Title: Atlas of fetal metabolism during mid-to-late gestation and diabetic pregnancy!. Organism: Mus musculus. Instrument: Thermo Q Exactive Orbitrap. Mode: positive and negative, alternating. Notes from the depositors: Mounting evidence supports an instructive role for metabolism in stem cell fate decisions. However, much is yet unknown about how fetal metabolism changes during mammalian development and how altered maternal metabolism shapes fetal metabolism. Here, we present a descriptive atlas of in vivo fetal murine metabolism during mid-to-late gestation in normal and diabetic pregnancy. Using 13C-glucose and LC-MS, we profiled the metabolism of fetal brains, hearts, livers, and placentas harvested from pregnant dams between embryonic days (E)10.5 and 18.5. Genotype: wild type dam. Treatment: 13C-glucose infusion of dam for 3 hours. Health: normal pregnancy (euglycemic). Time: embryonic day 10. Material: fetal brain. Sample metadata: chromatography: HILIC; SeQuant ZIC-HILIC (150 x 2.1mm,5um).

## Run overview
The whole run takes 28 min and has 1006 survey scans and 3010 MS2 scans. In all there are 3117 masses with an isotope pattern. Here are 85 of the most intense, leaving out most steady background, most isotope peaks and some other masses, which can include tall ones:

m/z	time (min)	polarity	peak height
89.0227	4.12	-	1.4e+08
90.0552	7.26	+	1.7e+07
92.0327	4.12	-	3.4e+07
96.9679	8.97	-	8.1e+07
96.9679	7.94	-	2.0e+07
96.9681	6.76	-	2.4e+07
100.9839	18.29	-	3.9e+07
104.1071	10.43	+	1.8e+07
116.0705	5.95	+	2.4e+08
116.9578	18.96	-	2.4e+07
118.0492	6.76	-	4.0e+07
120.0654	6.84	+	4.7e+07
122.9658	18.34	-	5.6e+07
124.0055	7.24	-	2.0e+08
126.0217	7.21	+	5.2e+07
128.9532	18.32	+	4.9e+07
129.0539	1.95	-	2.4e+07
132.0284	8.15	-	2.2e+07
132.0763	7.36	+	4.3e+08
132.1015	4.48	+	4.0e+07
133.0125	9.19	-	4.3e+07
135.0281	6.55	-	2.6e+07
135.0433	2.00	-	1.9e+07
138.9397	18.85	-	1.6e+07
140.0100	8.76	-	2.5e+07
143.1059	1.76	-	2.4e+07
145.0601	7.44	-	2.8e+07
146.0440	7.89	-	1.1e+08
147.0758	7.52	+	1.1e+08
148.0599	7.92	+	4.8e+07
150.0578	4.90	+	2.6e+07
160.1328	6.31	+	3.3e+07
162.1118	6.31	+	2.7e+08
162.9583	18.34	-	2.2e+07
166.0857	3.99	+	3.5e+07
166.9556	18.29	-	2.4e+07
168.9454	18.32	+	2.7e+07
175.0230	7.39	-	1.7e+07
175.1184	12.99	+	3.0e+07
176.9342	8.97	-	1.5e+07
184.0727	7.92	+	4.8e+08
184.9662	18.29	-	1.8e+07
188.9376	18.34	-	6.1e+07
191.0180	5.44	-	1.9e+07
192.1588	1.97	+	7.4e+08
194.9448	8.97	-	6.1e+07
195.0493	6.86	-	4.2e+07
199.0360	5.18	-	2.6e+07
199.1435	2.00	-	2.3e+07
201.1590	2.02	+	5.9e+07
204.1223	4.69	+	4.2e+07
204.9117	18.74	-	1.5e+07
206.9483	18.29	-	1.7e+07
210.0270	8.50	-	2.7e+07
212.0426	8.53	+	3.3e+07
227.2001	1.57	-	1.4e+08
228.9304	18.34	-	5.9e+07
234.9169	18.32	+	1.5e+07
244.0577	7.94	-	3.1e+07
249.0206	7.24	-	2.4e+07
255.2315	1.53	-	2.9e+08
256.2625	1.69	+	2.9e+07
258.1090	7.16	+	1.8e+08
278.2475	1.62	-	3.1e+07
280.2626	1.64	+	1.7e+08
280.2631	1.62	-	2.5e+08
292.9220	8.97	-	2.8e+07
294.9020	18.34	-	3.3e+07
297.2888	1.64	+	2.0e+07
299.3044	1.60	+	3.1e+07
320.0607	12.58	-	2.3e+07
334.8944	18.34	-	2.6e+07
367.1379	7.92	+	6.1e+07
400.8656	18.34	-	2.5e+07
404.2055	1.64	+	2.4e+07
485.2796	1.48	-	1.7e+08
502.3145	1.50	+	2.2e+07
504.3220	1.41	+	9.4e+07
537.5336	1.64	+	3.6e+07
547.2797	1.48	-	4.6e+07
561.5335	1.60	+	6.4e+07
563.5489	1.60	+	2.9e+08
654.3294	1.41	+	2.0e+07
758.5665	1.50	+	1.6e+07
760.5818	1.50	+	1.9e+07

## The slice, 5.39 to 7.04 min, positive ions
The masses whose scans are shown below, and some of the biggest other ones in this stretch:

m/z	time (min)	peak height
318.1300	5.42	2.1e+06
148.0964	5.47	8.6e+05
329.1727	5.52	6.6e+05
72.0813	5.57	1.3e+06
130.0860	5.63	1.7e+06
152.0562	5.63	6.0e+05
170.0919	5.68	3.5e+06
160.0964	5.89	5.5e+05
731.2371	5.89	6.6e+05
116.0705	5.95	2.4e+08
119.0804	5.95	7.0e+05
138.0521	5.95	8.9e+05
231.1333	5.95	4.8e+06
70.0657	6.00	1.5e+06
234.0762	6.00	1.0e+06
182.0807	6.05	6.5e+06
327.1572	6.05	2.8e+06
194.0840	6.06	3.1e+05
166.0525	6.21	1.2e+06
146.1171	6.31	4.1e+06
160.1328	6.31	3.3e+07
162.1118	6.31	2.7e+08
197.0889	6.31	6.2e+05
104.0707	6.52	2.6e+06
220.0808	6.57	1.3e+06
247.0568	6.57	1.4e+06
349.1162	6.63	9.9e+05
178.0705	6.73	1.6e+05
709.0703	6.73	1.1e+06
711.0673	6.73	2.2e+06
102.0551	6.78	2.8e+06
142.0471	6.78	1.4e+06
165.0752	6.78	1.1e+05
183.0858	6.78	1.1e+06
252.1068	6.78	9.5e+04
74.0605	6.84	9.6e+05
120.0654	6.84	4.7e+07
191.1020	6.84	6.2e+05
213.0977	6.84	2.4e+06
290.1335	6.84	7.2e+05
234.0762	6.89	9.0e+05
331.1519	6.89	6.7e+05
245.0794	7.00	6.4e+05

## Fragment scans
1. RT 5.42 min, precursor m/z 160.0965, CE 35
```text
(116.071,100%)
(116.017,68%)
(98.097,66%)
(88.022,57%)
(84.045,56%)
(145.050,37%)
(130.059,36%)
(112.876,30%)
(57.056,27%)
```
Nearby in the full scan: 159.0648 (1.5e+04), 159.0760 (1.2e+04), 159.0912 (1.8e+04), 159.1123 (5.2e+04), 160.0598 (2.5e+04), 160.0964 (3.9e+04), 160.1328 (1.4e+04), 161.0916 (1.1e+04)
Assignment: Ion C7H14NO3+, likely [M+H]+ of C7H13NO3; structure open. (p = 0.71).
Structure candidates for C7H13NO3 [M+H]+, most likely first:
- 3-hydroxy-2-(prop-2-enylamino)butanoic acid, C=CCNC(C(=O)O)C(C)O: 20%
- 2-(cyclopropylamino)-3-hydroxybutanoic acid, CC(O)C(NC1CC1)C(=O)O: 9%
- something else: 71%
Peak assignments:
- 84.045: C4H6NO+ (loss of C3H8O2)
- 98.097: C6H12N+ (loss of CH2O3)
- 116.071: C5H10NO2+ (loss of C2H4O)

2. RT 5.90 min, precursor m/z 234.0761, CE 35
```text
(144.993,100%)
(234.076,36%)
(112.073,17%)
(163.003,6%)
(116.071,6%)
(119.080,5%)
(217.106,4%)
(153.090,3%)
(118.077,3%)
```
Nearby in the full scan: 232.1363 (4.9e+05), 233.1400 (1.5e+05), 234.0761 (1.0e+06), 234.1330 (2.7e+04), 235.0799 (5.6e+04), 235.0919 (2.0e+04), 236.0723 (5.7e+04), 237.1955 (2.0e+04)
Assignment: [M+Na]+ of C7H17NO4S; best candidate, uncertain: C[N+](C)(CCO)CCCS(=O)(=O)[O-]. (p = 0.57).
Structure candidates for C7H17NO4S [M+Na]+, most likely first:
- C[N+](C)(CCO)CCCS(=O)(=O)[O-]: 57%
- something else: 43%
Peak assignments:
- 112.073: C4H11NNaO+ (loss of C3H6O3S)
- 116.071: C5H10NO2+
- 144.993: C3H6NaO3S+ (loss of C4H11NO)
- 163.003: C3H8NaO4S+ (loss of C4H9N)
- 234.076: C7H17NNaO4S+ (precursor)

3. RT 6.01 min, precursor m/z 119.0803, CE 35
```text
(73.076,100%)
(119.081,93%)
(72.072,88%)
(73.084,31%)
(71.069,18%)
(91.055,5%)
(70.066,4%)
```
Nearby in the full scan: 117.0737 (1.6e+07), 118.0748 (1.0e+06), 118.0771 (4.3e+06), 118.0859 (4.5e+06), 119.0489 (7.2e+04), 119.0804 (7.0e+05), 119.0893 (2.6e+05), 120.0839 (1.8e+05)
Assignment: Mass differences fit CH2O2 to 73.076. By mass alone: 73.076 C3H9N2+. No formula scored well. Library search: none.

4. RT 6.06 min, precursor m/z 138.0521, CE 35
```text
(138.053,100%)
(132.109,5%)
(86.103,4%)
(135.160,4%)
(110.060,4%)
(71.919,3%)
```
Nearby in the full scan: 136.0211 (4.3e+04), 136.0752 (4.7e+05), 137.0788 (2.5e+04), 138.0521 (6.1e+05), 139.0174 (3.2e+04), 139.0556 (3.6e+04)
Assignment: Best ion formula, uncertain: C5H9NNaO2+. Another ion of the same compound would help confirm this.

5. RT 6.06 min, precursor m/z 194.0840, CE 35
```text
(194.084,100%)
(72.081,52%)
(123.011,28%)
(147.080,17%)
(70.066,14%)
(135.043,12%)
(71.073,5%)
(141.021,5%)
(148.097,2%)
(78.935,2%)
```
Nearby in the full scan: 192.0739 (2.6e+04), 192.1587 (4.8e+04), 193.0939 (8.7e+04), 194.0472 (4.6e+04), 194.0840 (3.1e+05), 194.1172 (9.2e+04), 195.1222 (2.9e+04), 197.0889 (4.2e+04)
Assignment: Best ion formula, uncertain: C7H16NO3S+. (p = 0.77).
Peak assignments:
- 70.066: C4H8N+ (loss of C3H8O3S)
- 72.081: C4H10N+ (loss of C3H6O3S)
- 123.011: C3H7O3S+ (loss of C4H9N)
- 148.097: C6H14NO3+ (loss of CH2S)
- 194.084: C7H16NO3S+ (precursor)

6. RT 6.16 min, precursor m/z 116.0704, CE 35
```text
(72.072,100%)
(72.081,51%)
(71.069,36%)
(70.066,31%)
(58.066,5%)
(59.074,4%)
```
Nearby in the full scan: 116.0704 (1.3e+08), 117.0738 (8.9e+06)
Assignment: Appears at about the same time as scan 4, and together they fit one molecule, C5H9NO2, as [M+Na]+ there and [M+H]+ here. So this ion is probably C5H10NO2+.

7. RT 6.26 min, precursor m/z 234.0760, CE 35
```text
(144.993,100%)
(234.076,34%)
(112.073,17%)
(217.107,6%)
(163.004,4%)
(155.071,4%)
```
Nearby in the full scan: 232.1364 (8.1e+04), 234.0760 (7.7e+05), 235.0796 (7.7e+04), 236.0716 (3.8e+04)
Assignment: [M+Na]+ of C7H17NO4S; best candidate, uncertain: C[N+](C)(CCO)CCCS(=O)(=O)[O-]. (p = 0.59).
Structure candidates for C7H17NO4S [M+Na]+, most likely first:
- C[N+](C)(CCO)CCCS(=O)(=O)[O-]: 59%
- something else: 41%
Peak assignments:
- 112.073: C4H11NNaO+ (loss of C3H6O3S)
- 144.993: C3H6NaO3S+ (loss of C4H11NO)
- 234.076: C7H17NNaO4S+ (precursor)

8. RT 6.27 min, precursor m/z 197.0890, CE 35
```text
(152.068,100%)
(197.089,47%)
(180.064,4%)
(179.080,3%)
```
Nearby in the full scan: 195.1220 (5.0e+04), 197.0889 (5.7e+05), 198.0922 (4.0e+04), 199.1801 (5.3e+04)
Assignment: Ion C7H14N2NaO3+, likely [M+Na]+ of C7H14N2O3; structure open. A better scan would help confirm this. (p = 0.87).
Structure candidates for C7H14N2O3 [M+Na]+, most likely first:
- N-epsilon-Formyl-L-lysine, NC(CCCCNC=O)C(=O)O: 16%
- something else: 84%
Peak assignments:
- 152.068: C6H11NNaO2+ (loss of CH3NO)
- 197.089: C7H14N2NaO3+ (precursor)

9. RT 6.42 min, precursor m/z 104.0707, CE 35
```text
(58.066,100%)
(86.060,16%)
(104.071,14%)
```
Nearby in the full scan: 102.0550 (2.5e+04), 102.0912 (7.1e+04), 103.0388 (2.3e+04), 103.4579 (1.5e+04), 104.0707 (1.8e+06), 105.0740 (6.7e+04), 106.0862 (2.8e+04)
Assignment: Likely 3-aminoisobutanoic acid, CC(CN)C(=O)O (C4H9NO2, [M+H]+). (p = 0.70).
Structure candidates for C4H9NO2 [M+H]+, most likely first:
- 3-aminoisobutanoic acid, CC(CN)C(=O)O: 70%
- something else: 30%
Peak assignments:
- 58.066: C3H8N+ (loss of CH2O2)
- 86.060: C4H8NO+ (loss of H2O)
- 104.071: C4H10NO2+ (precursor)

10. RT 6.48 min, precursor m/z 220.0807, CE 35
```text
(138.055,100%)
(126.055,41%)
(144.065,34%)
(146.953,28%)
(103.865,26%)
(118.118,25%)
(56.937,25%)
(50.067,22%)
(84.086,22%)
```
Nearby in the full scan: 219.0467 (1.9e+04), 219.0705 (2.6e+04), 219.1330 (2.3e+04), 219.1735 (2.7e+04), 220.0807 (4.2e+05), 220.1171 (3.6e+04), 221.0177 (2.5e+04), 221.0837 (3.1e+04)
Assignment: Best ion formula, uncertain: C8H14NO6+. (p = 0.87).
Structure candidates, most likely first:
- O=C(CO)NC1C(O)OC(CO)C(O)C1O as [M+H-H2O]+: 16%
- O=C1C(O)C(O)C2C(O)C(O)C(CO)N12 as [M+H]+: 7%
- 4-hydroxy-5-[(2-hydroxyacetyl)amino]oxane-2-carboxylic acid, O=C(CO)NC1COC(C(=O)O)CC1O as [M+H]+: 4%
- something else: 73%
Peak assignments:
- 126.055: C6H8NO2+ (loss of C2H6O4)
- 138.055: C7H8NO2+
- 144.065: C6H10NO3+ (loss of C2H4O3)

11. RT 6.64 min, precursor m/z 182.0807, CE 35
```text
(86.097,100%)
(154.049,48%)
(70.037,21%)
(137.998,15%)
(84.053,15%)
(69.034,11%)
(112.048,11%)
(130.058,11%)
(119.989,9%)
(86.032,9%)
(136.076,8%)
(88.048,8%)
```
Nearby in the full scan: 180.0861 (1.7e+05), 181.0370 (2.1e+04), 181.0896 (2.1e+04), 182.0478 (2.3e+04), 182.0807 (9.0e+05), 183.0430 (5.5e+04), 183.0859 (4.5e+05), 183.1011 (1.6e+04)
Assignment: Mass differences fit C2H4 to 154.049. By mass alone: 86.097 C5H12N+, 69.034 C4H5O+. Possible markers: 86.097 (leucine or isoleucine immonium). No formula scored well. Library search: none.

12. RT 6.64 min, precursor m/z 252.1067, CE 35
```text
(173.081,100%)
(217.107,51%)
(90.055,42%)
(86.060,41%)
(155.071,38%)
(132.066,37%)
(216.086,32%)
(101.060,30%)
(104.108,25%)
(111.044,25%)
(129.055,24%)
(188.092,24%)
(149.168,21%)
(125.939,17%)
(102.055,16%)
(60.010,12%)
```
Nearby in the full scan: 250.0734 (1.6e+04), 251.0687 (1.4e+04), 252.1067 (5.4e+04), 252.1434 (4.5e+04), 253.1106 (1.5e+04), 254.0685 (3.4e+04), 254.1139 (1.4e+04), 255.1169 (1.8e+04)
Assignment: Mass differences fit 2 H2O to 216.086, CH2O2 + H2O to 188.092, C6H10O5 to 90.055. By mass alone: 132.066 C5H10NO3+, 104.108 C5H14NO+, 102.055 C4H8NO2+, 90.055 C3H8NO2+, 86.060 C4H8NO+. Possible markers: 104.108 (choline). No formula scored well. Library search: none.

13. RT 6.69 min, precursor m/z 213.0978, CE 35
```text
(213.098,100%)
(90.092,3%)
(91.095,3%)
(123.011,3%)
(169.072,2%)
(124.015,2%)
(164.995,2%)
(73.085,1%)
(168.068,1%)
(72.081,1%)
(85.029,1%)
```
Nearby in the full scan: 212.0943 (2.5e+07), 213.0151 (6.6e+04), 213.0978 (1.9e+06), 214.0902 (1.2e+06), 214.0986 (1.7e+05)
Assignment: Ion formula C7H18NO4S+; adduct and structure open. What was isolated is the M+1 isotope of that ion.

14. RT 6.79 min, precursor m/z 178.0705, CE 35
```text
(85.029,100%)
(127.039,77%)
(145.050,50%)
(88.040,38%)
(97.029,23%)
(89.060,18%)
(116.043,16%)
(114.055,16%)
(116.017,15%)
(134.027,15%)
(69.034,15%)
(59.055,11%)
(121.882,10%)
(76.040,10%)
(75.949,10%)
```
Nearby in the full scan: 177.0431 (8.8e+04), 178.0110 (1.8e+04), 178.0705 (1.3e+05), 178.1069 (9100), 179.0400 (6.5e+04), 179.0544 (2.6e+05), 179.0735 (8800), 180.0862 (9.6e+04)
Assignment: Best ion formula, uncertain: C6H12NO5+. (p = 0.71).
Structure candidates for C6H13NO6 [M+H-H2O]+, most likely first:
- 2-aminooxy-6-(hydroxymethyl)oxane-3,4,5-triol, NOC1OC(CO)C(O)C(O)C1O: 25%
- 2-(hydroxyamino)-6-(hydroxymethyl)oxane-3,4,5-triol, OCC1OC(NO)C(O)C(O)C1O: 5%
- 6-(aminooxymethyl)oxane-2,3,4,5-tetrol, NOCC1OC(O)C(O)C(O)C1O: 4%
- something else: 66%
Peak assignments:
- 69.034: C4H5O+ (loss of C2H7NO4)
- 76.040: C2H6NO2+ (loss of C4H6O3)
- 85.029: C4H5O2+ (loss of C2H7NO3)
- 88.040: C3H6NO2+ (loss of C3H6O3)
- 89.060: C4H9O2+ (loss of C2H3NO3)
- 97.029: C5H5O2+
- 114.055: C5H8NO2+ (loss of CH2O2 + H2O)

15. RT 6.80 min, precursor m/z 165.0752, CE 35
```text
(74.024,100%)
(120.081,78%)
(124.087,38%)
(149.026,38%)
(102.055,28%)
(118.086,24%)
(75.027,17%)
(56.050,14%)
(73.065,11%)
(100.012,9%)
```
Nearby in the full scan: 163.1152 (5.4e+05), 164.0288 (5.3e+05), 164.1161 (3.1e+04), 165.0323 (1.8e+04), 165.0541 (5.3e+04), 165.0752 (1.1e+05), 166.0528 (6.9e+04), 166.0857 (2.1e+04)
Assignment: By mass alone: 102.055 C4H8NO2+, 73.065 C4H9O+, 56.050 C3H6N+. No formula scored well. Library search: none.

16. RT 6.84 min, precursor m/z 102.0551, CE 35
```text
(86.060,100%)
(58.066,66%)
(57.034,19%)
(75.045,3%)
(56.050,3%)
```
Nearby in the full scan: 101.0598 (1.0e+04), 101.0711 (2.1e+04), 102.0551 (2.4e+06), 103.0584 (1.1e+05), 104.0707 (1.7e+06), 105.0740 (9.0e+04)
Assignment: Ion formula C4H8NO2+; adduct and structure open.

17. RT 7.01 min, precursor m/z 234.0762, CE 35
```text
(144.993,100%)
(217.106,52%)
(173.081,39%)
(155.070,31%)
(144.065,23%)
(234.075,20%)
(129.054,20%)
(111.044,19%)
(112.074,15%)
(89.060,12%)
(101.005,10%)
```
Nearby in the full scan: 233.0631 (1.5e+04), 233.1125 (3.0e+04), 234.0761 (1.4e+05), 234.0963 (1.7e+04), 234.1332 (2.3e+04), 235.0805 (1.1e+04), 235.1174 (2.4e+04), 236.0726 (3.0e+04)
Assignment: [M+Na]+ of C7H17NO4S; best candidate, uncertain: C[N+](C)(CCO)CCCS(=O)(=O)[O-]. (p = 0.57).
Structure candidates for C7H17NO4S [M+Na]+, most likely first:
- C[N+](C)(CCO)CCCS(=O)(=O)[O-]: 57%
- something else: 43%
Peak assignments:
- 89.060: C4H9O2+ (loss of C3H8NNaO2S)
- 101.005: C4H5OS+
- 111.044: C6H7O2+
- 112.074: C4H11NNaO+ (loss of C3H6O3S)
- 129.054: C6H9O3+
- 144.065: C6H10NO3+
- 144.993: C3H6NaO3S+ (loss of C4H11NO)
- 234.075: C7H17NNaO4S+ (precursor)

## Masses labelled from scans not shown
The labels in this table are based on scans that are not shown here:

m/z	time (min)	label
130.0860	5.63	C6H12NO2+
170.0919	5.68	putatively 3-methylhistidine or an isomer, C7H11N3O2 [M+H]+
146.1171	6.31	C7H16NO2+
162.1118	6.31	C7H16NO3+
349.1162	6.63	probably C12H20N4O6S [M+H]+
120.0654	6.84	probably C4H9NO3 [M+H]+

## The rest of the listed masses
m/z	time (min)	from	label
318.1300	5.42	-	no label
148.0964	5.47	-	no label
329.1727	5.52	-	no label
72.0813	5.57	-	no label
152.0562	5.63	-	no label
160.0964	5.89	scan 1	probably C7H13NO3 [M+H]+
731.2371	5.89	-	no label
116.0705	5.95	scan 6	tentatively C5H10NO2+ (the spectrum may be mixed), which with 138.0521, 231.1333 and 70.0657 fits [M+H]+ of C5H9NO2
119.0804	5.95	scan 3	no label
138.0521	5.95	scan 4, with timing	probably [M+Na]+ of the molecule that gives 116.0705 (tentatively C5H9NO2)
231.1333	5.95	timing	probably [2M+H]+ of the molecule that gives 116.0705 (tentatively C5H9NO2)
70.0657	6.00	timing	probably an in-source fragment of the molecule that gives 116.0705 (tentatively C5H9NO2)
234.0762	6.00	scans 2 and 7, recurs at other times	tentatively C[N+](C)(CCO)CCCS(=O)(=O)[O-], C7H17NO4S [M+Na]+, usually a lab contaminant (perhaps background, or a peak's tail)
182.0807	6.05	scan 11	no label
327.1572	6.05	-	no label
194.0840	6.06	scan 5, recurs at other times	tentatively C7H16NO3S+ (perhaps background, or a peak's tail)
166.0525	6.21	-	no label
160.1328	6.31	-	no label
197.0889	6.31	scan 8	probably C7H14N2O3 [M+Na]+
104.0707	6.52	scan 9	likely 3-aminoisobutanoic acid, C4H9NO2 [M+H]+
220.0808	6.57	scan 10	tentatively C8H14NO6+
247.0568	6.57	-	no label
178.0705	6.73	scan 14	tentatively C6H12NO5+
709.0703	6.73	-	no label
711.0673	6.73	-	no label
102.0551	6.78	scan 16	probably C4H8NO2+
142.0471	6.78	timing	probably [M+Na]+ of the molecule that gives 120.0654 (C4H9NO3)
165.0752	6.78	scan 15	no label
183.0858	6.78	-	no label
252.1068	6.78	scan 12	no label
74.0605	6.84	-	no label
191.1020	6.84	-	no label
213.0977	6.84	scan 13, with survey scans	probably an isotope peak of 212.0943
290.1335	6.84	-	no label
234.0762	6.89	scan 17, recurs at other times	tentatively C[N+](C)(CCO)CCCS(=O)(=O)[O-], C7H17NO4S [M+Na]+, usually a lab contaminant (perhaps background, or a peak's tail)
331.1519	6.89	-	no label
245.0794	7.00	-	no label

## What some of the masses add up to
- At 5.95 min, 4 masses probably come from one molecule, C5H9NO2: 116.0705 [M+H]+, 138.0521 [M+Na]+, 231.1333 [2M+H]+ and 70.0657 fragment.
- At 6.84 min, 2 masses probably come from one molecule, C4H9NO3: 120.0654 [M+H]+ and 142.0471 [M+Na]+.